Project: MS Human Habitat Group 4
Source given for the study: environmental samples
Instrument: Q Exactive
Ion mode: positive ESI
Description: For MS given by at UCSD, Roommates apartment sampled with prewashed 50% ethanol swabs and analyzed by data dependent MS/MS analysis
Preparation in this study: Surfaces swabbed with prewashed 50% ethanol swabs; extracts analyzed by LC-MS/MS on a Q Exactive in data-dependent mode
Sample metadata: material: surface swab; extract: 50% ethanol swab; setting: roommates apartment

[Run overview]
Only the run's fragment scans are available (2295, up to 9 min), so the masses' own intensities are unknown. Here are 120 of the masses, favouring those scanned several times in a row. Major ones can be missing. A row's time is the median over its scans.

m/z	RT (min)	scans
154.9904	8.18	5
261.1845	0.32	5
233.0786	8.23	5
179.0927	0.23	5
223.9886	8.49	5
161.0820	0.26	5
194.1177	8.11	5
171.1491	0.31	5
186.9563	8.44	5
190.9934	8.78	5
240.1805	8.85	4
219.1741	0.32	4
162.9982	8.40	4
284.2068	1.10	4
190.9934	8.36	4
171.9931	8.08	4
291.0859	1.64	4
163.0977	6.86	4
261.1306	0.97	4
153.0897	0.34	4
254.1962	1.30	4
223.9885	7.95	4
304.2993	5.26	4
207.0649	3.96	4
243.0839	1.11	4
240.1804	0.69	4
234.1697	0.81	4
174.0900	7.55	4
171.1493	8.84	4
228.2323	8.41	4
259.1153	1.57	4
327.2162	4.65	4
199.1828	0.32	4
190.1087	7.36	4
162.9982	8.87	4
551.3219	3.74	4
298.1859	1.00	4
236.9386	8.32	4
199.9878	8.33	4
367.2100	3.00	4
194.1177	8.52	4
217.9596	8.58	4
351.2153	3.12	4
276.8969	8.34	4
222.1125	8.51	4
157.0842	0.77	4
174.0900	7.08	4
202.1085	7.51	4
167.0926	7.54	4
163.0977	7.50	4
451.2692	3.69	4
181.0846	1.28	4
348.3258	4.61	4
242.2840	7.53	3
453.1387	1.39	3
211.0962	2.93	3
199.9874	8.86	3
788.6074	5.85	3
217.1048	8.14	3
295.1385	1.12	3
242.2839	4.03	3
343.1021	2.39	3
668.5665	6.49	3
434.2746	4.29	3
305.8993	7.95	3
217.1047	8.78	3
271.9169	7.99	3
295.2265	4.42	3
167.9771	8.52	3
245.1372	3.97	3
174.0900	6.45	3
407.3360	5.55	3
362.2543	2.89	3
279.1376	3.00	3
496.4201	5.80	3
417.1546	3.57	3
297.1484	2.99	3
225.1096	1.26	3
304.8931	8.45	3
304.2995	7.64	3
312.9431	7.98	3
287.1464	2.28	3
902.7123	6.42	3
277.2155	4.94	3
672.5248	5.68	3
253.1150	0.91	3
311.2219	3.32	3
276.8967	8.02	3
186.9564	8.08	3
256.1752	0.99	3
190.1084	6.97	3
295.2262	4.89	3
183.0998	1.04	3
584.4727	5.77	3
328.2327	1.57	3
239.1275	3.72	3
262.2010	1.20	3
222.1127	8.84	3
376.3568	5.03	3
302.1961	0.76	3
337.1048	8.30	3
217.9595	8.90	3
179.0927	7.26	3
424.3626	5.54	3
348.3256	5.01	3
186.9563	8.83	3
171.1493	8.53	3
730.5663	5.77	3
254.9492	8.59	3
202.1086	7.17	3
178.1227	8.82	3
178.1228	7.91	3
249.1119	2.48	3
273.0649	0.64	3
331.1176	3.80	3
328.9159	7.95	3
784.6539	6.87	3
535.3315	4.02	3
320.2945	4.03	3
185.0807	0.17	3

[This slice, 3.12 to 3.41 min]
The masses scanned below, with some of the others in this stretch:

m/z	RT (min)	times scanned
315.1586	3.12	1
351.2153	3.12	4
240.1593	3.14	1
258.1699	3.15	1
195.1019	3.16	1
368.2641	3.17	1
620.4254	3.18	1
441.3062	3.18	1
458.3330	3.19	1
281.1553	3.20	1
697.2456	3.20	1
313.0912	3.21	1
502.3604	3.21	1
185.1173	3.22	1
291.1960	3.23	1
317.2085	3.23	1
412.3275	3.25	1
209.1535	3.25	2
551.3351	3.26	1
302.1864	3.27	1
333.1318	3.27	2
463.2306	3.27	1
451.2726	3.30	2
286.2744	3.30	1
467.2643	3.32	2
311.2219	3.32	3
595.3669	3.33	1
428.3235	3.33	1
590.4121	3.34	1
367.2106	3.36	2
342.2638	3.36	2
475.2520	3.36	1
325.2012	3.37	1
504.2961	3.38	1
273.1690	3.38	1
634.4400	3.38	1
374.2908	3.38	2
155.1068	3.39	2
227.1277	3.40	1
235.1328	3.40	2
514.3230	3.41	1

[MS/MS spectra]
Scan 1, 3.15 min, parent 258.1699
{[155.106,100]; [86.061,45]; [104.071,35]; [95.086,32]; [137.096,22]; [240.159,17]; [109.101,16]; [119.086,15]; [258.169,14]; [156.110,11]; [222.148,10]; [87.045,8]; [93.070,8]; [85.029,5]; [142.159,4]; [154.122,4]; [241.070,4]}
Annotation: Likely formula C13H23NO4 ([M+H]+, ion C13H24NO4+).
Annotated peaks: m/z 258.169 C13H24NO4+ (precursor) | m/z 240.159 C13H22NO3+ (loss of H2O) | m/z 222.148 C13H20NO2+ (loss of 2 H2O) | m/z 155.106 C9H15O2+ | m/z 154.122 C9H16NO+ | m/z 142.159 C9H20N+ | m/z 137.096 C9H13O+ | m/z 119.086 C9H11+ | m/z 109.101 C8H13+ | m/z 104.071 C4H10NO2+ | m/z 95.086 C7H11+ | m/z 93.070 C7H9+ | m/z 87.045 C4H7O2+ | m/z 86.061 C4H8NO+ | m/z 85.029 C4H5O2+

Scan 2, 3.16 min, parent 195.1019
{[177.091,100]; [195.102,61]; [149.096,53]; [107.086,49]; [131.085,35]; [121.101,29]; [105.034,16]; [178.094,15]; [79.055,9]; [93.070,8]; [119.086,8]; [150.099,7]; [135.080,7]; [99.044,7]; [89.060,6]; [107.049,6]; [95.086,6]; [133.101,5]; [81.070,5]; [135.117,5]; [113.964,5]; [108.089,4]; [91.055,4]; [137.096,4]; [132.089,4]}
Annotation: Ion formula C11H15O3+; adduct and structure open.
Annotated peaks: m/z 195.102 C11H15O3+ (precursor) | m/z 177.091 C11H13O2+ (loss of H2O) | m/z 149.096 C10H13O+ (loss of CH2O2) | m/z 137.096 C9H13O+ (loss of C2H2O2) | m/z 135.080 C9H11O+ (loss of C2H4O2) | m/z 131.085 C10H11+ (loss of CH2O2 + H2O) | m/z 121.101 C9H13+ (loss of C2H2O3) | m/z 119.086 C9H11+ (loss of C2H4O3) | m/z 107.086 C8H11+ (loss of C3H4O3) | m/z 107.049 C7H7O+ (loss of C4H8O2) | m/z 105.034 C7H5O+ (loss of C4H10O2) | m/z 99.044 C5H7O2+ (loss of C6H8O) | m/z 95.086 C7H11+ | m/z 93.070 C7H9+ | m/z 91.055 C7H7+ | m/z 81.070 C6H9+ | m/z 79.055 C6H7+

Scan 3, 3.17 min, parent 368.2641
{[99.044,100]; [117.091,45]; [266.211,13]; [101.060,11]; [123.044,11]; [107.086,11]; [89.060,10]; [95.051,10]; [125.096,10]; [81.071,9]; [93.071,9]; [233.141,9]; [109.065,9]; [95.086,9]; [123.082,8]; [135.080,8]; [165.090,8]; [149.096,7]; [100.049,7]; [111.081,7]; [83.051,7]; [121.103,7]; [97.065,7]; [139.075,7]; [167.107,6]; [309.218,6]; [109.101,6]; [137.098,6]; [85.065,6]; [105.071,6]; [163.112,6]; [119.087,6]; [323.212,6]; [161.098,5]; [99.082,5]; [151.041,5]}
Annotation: Best ion formula, uncertain: C17H38NO7+. This spectrum alone may not be enough to confirm it.
Annotated peaks: m/z 266.211 C16H28NO2+ | m/z 167.107 C10H15O2+ | m/z 165.090 C10H13O2+ | m/z 163.112 C11H15O+ | m/z 149.096 C10H13O+ | m/z 139.075 C8H11O2+ | m/z 135.080 C9H11O+ | m/z 125.096 C8H13O+ | m/z 123.044 C7H7O2+ | m/z 117.091 C6H13O2+ | m/z 111.081 C7H11O+ | m/z 109.101 C8H13+ | m/z 109.065 C7H9O+ | m/z 107.086 C8H11+ | m/z 101.060 C5H9O2+ | m/z 99.044 C5H7O2+ | m/z 97.065 C6H9O+ | m/z 95.086 C7H11+ | m/z 89.060 C4H9O2+ | m/z 85.065 C5H9O+
Structure candidates for C17H34O7 [M+NH4]+, most likely first: CCCCOCCOCCOCCOCCOCCC(=O)OCC (17%) | CCCCCCOCCOCCOCCOCCOCC(=O)OC (11%) | not listed (72%)

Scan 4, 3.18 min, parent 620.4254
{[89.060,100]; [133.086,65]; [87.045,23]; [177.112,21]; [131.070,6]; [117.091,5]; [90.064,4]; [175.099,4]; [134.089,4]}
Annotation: Best ion formula, uncertain: C28H62NO13+.
Annotated peaks: m/z 177.112 C8H17O4+ | m/z 131.070 C6H11O3+ | m/z 117.091 C6H13O2+ | m/z 89.060 C4H9O2+ | m/z 87.045 C4H7O2+

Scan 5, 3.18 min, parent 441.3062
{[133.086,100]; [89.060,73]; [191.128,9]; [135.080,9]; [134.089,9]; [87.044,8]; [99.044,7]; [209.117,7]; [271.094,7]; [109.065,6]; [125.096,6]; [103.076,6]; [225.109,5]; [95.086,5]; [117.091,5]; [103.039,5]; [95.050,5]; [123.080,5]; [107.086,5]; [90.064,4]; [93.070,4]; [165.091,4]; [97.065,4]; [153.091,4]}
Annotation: Ion formula C21H45O9+; adduct and structure open. This ion alone may not settle the call.
Annotated peaks: m/z 209.117 C12H17O3+ | m/z 191.128 C9H19O4+ | m/z 165.091 C10H13O2+ | m/z 153.091 C9H13O2+ | m/z 135.080 C9H11O+ | m/z 125.096 C8H13O+ | m/z 123.080 C8H11O+ | m/z 117.091 C6H13O2+ | m/z 109.065 C7H9O+ | m/z 107.086 C8H11+ | m/z 103.076 C5H11O2+ | m/z 103.039 C4H7O3+ | m/z 99.044 C5H7O2+ | m/z 97.065 C6H9O+ | m/z 95.086 C7H11+ | m/z 95.050 C6H7O+ | m/z 93.070 C7H9+ | m/z 89.060 C4H9O2+ | m/z 87.044 C4H7O2+

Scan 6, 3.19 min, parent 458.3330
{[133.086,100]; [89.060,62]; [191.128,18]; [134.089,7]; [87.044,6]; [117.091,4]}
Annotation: Likely formula C21H44O9 ([M+NH4]+, ion C21H48NO9+). Class: Organooxygen compounds.
Annotated peaks: m/z 191.128 C9H19O4+ | m/z 117.091 C6H13O2+ | m/z 89.060 C4H9O2+ | m/z 87.044 C4H7O2+
Structure candidates for C21H44O9 [M+NH4]+, most likely first: CC(CO)OCC(C)OCC(C)OCC(C)OCC(C)OCCOCCOCCO (in silico) (9%) | CC(O)COC(C)COC(C)COC(C)COC(C)COCCOCCOCCO (in silico) (4%) | not listed (87%)

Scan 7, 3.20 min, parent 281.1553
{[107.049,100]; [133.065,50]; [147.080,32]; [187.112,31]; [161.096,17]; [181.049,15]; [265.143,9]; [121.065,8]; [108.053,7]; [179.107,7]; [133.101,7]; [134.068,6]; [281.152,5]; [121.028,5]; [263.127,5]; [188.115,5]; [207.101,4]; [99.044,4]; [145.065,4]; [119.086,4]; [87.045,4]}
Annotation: Ion formula C19H21O2+; adduct and structure open.
Annotated peaks: m/z 281.152 C19H21O2+ (precursor) | m/z 187.112 C13H15O+ (loss of C6H6O) | m/z 179.107 C11H15O2+ | m/z 161.096 C11H13O+ | m/z 147.080 C10H11O+ | m/z 145.065 C10H9O+ | m/z 133.065 C9H9O+ | m/z 121.065 C8H9O+ | m/z 121.028 C7H5O2+ | m/z 119.086 C9H11+ | m/z 107.049 C7H7O+ | m/z 99.044 C5H7O2+ | m/z 87.045 C4H7O2+

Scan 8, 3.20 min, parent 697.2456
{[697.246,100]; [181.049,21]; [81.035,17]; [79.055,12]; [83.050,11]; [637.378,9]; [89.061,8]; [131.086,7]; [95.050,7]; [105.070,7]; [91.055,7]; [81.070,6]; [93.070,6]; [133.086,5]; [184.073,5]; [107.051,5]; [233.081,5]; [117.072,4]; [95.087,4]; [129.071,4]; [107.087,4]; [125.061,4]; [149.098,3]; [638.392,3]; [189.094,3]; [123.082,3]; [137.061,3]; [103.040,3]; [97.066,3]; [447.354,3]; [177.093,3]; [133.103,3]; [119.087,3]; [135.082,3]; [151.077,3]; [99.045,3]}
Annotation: Best ion formula, uncertain: C34H42NaO14+. This ion alone may not settle the call.

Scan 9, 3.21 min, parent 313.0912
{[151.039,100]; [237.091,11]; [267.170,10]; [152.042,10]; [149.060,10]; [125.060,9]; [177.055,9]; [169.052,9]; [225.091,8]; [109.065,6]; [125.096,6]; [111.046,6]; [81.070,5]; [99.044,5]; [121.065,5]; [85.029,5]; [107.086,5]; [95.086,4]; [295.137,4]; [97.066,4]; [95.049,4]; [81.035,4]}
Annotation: Ion formula C14H17O8+; adduct and structure open.
Annotated peaks: m/z 177.055 C10H9O3+ | m/z 151.039 C8H7O3+ | m/z 149.060 C9H9O2+ | m/z 125.096 C8H13O+ | m/z 125.060 C7H9O2+ | m/z 121.065 C8H9O+ | m/z 109.065 C7H9O+ | m/z 107.086 C8H11+ | m/z 99.044 C5H7O2+ | m/z 95.086 C7H11+ | m/z 95.049 C6H7O+ | m/z 85.029 C4H5O2+ | m/z 81.070 C6H9+

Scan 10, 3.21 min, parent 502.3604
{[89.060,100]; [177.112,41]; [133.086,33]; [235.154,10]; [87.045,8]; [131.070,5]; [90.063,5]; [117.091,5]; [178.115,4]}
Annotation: Likely formula C23H48O10 ([M+NH4]+, ion C23H52NO10+). Class: Organooxygen compounds.
Annotated peaks: m/z 235.154 C11H23O5+ | m/z 177.112 C8H17O4+ | m/z 131.070 C6H11O3+ | m/z 117.091 C6H13O2+ | m/z 89.060 C4H9O2+ | m/z 87.045 C4H7O2+
Structure candidates for C23H48O10 [M+NH4]+, most likely first: CC(CO)OCC(C)OCC(C)OCC(C)OCC(C)OCCOCCOCCOCCO (in silico) (9%) | CC(O)COC(C)COC(C)COC(C)COC(C)COCCOCCOCCOCCO (in silico) (8%) | not listed (83%)

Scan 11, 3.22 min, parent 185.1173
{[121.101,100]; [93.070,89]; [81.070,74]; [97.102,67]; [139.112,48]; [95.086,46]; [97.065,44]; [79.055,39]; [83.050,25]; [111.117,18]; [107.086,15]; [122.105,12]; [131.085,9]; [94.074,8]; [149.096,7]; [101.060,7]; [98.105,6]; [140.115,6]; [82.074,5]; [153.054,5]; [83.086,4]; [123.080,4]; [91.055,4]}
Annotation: Likely formula C10H16O3 ([M+H]+, ion C10H17O3+).
Annotated peaks: m/z 149.096 C10H13O+ (loss of 2 H2O) | m/z 139.112 C9H15O+ (loss of CH2O2) | m/z 131.085 C10H11+ (loss of 3 H2O) | m/z 123.080 C8H11O+ (loss of C2H6O2) | m/z 121.101 C9H13+ (loss of CH2O2 + H2O) | m/z 111.117 C8H15+ (loss of C2H2O3) | m/z 107.086 C8H11+ (loss of C2H6O3) | m/z 101.060 C5H9O2+ (loss of C5H8O) | m/z 97.102 C7H13+ (loss of C3H4O3) | m/z 97.065 C6H9O+ (loss of C4H8O2) | m/z 95.086 C7H11+ (loss of C3H6O3) | m/z 93.070 C7H9+ (loss of C3H8O3) | m/z 91.055 C7H7+ | m/z 83.086 C6H11+ | m/z 83.050 C5H7O+ | m/z 81.070 C6H9+ | m/z 79.055 C6H7+

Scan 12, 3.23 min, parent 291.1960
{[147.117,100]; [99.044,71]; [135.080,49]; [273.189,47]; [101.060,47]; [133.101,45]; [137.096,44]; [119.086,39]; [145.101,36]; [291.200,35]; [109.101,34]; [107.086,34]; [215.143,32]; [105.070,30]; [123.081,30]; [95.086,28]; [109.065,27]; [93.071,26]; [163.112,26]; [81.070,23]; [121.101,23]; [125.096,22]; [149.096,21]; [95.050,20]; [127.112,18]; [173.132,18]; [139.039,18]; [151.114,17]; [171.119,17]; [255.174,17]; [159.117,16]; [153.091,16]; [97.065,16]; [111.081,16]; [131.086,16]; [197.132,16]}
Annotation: Ion formula C18H27O3+; adduct and structure open.
Annotated peaks: m/z 255.174 C18H23O+ (loss of 2 H2O) | m/z 215.143 C15H19O+ (loss of C3H8O2) | m/z 197.132 C15H17+ | m/z 173.132 C13H17+ | m/z 163.112 C11H15O+ | m/z 159.117 C12H15+ | m/z 153.091 C9H13O2+ | m/z 149.096 C10H13O+ | m/z 147.117 C11H15+ | m/z 145.101 C11H13+ | m/z 139.039 C7H7O3+ | m/z 137.096 C9H13O+ | m/z 135.080 C9H11O+ | m/z 131.086 C10H11+ | m/z 127.112 C8H15O+ | m/z 125.096 C8H13O+ | m/z 123.081 C8H11O+ | m/z 121.101 C9H13+ | m/z 119.086 C9H11+ | m/z 111.081 C7H11O+ | m/z 109.101 C8H13+ | m/z 109.065 C7H9O+ | m/z 107.086 C8H11+ | m/z 105.070 C8H9+ | m/z 101.060 C5H9O2+ | m/z 99.044 C5H7O2+ | m/z 97.065 C6H9O+ | m/z 95.086 C7H11+ | m/z 95.050 C6H7O+ | m/z 81.070 C6H9+

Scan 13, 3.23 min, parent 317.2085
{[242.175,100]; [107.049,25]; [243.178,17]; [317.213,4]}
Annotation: Best ion formula, uncertain: C18H30NaO3+. This spectrum alone may not be enough to confirm it. Much of the strong signal is not assigned to this ion.

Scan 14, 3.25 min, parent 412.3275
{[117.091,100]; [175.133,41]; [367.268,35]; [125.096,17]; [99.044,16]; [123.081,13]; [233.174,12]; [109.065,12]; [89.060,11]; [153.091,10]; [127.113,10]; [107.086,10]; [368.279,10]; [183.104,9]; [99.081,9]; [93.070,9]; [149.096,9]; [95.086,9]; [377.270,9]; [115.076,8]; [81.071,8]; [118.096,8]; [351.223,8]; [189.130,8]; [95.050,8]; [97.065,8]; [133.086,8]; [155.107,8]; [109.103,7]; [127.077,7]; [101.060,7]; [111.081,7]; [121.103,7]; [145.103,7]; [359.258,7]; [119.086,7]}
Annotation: Best ion formula, uncertain: C20H46NO7+.
Annotated peaks: m/z 367.268 C18H39O7+ (loss of C2H7N) | m/z 175.133 C9H19O3+ | m/z 155.107 C9H15O2+ | m/z 153.091 C9H13O2+ | m/z 149.096 C10H13O+ | m/z 125.096 C8H13O+ | m/z 123.081 C8H11O+ | m/z 119.086 C9H11+ | m/z 117.091 C6H13O2+ | m/z 115.076 C6H11O2+ | m/z 111.081 C7H11O+ | m/z 109.065 C7H9O+ | m/z 107.086 C8H11+ | m/z 101.060 C5H9O2+ | m/z 99.081 C6H11O+ | m/z 99.044 C5H7O2+ | m/z 97.065 C6H9O+ | m/z 95.086 C7H11+ | m/z 95.050 C6H7O+ | m/z 93.070 C7H9+ | m/z 89.060 C4H9O2+
Structure candidates for C20H42O7 [M+NH4]+, most likely first: CCOCC(C)OCC(C)OCC(C)OCC(C)OCC(C)OCC(C)O (21%) | CCOC(C)COC(C)COC(C)COC(C)COC(C)COC(C)CO (9%) | not listed (70%)

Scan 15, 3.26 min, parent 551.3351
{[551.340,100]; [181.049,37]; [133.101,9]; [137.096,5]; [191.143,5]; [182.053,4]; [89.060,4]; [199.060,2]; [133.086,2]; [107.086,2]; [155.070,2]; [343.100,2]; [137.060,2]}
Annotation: Low-mass fragments fit 89.060 C4H9O2+. No formula scored well. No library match.

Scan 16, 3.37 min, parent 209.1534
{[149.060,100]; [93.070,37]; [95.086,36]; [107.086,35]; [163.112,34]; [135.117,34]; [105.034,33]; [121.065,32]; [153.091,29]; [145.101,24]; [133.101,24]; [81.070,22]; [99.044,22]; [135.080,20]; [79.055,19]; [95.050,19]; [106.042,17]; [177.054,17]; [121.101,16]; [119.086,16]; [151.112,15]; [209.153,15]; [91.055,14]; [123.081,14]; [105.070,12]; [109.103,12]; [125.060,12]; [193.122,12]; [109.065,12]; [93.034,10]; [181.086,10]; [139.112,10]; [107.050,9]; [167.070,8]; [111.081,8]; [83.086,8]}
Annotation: Likely formula C13H20O2 ([M+H]+, ion C13H21O2+).
Annotated peaks: m/z 209.153 C13H21O2+ (precursor) | m/z 193.122 C12H17O2+ (loss of CH4) | m/z 163.112 C11H15O+ (loss of C2H6O) | m/z 153.091 C9H13O2+ (loss of C4H8) | m/z 151.112 C10H15O+ (loss of C3H6O) | m/z 145.101 C11H13+ | m/z 139.112 C9H15O+ (loss of C4H6O) | m/z 135.117 C10H15+ (loss of C3H6O2) | m/z 135.080 C9H11O+ (loss of C4H10O) | m/z 125.060 C7H9O2+ (loss of C6H12) | m/z 123.081 C8H11O+ (loss of C5H10O) | m/z 121.101 C9H13+ (loss of C4H8O2) | m/z 121.065 C8H9O+ (loss of C5H12O) | m/z 119.086 C9H11+ (loss of C4H10O2) | m/z 111.081 C7H11O+ (loss of C6H10O) | m/z 109.065 C7H9O+ | m/z 107.086 C8H11+ | m/z 107.050 C7H7O+ | m/z 106.042 C7H6O+• | m/z 105.070 C8H9+ | m/z 105.034 C7H5O+ | m/z 99.044 C5H7O2+ | m/z 95.086 C7H11+ | m/z 95.050 C6H7O+ | m/z 93.070 C7H9+ | m/z 93.034 C6H5O+ | m/z 91.055 C7H7+ | m/z 83.086 C6H11+ | m/z 81.070 C6H9+ | m/z 79.055 C6H7+
Structure candidates for C13H20O2 [M+H]+, most likely first: CC(=O)C=CC12OC1(C)CCCC2(C)C (12%) | CC1=CC(=O)CC(C)(C)C1C=CC(C)O (6%) | not listed (82%)

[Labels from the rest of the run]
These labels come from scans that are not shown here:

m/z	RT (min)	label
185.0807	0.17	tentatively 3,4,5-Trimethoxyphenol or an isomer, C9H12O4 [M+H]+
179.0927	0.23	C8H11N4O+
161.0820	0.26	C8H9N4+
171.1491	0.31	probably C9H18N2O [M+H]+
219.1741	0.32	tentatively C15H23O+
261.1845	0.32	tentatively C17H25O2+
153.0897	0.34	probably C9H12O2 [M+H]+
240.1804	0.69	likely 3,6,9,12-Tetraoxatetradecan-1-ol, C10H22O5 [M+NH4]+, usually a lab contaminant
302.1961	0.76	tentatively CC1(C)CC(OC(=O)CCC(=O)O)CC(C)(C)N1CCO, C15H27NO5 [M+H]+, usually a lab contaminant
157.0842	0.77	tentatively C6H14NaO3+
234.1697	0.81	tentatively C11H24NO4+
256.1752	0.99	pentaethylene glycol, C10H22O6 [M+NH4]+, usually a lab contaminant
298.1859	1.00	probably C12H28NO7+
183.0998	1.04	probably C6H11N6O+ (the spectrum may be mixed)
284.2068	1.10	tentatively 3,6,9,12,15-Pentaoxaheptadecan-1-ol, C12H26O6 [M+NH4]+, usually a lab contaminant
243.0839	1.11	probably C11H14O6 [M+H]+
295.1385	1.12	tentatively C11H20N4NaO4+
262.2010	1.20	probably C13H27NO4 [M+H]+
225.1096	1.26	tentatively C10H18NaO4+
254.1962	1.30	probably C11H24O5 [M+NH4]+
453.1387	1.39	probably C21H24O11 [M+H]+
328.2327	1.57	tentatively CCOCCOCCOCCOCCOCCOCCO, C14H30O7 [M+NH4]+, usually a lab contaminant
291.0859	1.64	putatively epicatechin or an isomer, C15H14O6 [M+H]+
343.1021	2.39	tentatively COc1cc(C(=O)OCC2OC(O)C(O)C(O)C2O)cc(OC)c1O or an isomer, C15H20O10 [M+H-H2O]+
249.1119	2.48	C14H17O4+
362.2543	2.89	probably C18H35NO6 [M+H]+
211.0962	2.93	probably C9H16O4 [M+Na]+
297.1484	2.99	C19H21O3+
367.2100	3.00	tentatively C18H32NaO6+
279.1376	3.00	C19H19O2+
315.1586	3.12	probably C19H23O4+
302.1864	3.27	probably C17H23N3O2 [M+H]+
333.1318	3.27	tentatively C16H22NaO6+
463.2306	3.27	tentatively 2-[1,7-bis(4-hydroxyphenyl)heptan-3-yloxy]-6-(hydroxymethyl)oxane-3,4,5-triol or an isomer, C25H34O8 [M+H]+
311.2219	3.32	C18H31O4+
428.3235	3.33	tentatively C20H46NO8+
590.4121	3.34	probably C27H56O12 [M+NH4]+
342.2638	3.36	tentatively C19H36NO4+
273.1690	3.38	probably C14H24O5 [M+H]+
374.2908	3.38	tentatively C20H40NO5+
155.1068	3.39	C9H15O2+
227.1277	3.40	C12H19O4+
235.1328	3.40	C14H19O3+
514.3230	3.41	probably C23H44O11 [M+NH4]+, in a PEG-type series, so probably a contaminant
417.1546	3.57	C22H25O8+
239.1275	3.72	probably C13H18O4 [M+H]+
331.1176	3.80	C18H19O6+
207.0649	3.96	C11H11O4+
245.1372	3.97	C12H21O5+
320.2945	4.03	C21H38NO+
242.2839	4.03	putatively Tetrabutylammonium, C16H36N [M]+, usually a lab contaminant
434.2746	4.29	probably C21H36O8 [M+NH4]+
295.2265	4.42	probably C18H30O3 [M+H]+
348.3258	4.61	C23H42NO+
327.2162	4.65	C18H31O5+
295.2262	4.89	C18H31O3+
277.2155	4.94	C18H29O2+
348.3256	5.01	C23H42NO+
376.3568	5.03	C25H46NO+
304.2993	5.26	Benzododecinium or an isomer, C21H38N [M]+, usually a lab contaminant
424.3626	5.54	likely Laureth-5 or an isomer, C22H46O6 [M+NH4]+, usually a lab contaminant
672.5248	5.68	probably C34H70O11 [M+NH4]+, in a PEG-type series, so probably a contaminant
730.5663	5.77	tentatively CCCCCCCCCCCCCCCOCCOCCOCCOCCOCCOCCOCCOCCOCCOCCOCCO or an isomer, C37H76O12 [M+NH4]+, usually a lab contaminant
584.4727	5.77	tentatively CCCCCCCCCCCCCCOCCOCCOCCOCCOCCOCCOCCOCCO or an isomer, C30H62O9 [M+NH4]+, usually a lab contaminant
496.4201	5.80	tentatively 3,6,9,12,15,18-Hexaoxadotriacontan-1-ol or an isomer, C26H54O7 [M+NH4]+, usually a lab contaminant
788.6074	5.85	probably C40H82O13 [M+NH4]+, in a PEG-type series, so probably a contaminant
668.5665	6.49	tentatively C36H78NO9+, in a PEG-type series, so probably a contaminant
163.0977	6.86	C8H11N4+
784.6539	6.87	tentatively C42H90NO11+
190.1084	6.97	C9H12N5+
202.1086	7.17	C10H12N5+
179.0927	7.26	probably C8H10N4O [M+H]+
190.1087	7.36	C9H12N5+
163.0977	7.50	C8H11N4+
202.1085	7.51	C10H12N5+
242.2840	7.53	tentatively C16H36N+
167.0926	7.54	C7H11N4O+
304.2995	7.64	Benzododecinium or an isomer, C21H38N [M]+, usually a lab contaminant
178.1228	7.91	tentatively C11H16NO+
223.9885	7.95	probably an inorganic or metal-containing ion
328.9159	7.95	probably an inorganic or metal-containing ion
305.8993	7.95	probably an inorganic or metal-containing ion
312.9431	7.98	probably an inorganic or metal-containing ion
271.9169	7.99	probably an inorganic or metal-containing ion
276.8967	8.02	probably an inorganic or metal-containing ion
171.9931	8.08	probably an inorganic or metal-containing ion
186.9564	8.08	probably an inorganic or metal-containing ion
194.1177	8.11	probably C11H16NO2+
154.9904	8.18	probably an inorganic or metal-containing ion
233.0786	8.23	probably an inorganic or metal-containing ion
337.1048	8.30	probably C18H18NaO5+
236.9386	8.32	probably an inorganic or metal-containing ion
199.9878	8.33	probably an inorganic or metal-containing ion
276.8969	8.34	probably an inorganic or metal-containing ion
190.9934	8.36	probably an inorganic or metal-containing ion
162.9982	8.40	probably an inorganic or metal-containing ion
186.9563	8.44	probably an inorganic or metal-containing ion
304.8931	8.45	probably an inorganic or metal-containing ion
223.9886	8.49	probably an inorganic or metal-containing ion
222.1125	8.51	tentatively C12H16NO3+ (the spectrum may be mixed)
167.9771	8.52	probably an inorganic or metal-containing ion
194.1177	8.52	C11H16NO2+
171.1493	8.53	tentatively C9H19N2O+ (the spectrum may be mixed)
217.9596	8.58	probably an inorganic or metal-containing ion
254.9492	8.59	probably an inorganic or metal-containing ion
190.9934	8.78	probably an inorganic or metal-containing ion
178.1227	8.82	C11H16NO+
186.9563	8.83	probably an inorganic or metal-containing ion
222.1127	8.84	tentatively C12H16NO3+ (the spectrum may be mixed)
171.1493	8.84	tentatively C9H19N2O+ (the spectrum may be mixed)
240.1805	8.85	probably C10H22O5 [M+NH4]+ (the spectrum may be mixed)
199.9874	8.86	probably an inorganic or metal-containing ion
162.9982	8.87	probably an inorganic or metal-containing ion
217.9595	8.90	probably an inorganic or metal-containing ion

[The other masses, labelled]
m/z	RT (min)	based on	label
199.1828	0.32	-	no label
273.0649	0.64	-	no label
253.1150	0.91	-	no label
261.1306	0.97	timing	probably [M+Na]+ of the molecule that gives 256.1752 (pentaethylene glycol), usually a lab contaminant
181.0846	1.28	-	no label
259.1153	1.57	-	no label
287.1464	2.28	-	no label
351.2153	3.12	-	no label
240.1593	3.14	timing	probably [M+H-H2O]+ of the molecule that gives 258.1699 (C13H23NO4)
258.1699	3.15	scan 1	probably C13H23NO4 [M+H]+
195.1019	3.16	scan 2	C11H15O3+
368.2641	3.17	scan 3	tentatively C17H38NO7+
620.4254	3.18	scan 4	tentatively C28H62NO13+, in a PEG-type series, so probably a contaminant
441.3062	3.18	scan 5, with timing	probably [M+H]+ of the molecule that gives 458.3330 (C21H44O9)
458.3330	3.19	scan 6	probably C21H44O9 [M+NH4]+
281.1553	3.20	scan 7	C19H21O2+
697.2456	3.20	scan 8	tentatively C34H42NaO14+
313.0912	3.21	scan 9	C14H17O8+
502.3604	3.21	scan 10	probably C23H48O10 [M+NH4]+
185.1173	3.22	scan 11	probably C10H16O3 [M+H]+
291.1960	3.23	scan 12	C18H27O3+
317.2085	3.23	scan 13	tentatively C18H30NaO3+ (the spectrum may be mixed)
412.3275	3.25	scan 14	tentatively C20H46NO7+
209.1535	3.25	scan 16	probably C13H20O2 [M+H]+
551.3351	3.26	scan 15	no label
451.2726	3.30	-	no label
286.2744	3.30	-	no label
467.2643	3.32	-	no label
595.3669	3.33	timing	probably [M+Na]+ of the molecule that gives 590.4121 (C27H56O12)
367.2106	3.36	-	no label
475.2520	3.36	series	likely an ethoxylated polymer, in a series 44.026 Da apart in neutral mass
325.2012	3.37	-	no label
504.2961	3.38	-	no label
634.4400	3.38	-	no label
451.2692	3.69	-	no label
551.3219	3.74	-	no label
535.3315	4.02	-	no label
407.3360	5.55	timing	probably [M+H]+ of the molecule that gives 424.3626 (likely Laureth-5 or an isomer), usually a lab contaminant
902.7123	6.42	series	likely an ethoxylated polymer, in a series 44.026 Da apart in neutral mass
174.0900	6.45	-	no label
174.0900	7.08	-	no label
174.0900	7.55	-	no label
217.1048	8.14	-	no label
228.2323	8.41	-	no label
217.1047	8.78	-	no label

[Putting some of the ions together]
- At 0.99 min, 2 masses probably come from one molecule, pentaethylene glycol (C10H22O6), usually a lab contaminant: 256.1752 [M+NH4]+ and 261.1306 [M+Na]+.
- At 3.15 min, 2 masses probably come from one molecule, C13H23NO4: 258.1699 [M+H]+ and 240.1593 [M+H-H2O]+.
- At 3.19 min, 2 masses probably come from one molecule, C21H44O9: 458.3330 [M+NH4]+ and 441.3062 [M+H]+.
- At 3.34 min, 2 masses probably come from one molecule, C27H56O12: 590.4121 [M+NH4]+ and 595.3669 [M+Na]+.
- At 5.54 min, 2 masses probably come from one molecule, likely Laureth-5 or an isomer (C22H46O6), usually a lab contaminant: 424.3626 [M+NH4]+ and 407.3360 [M+H]+.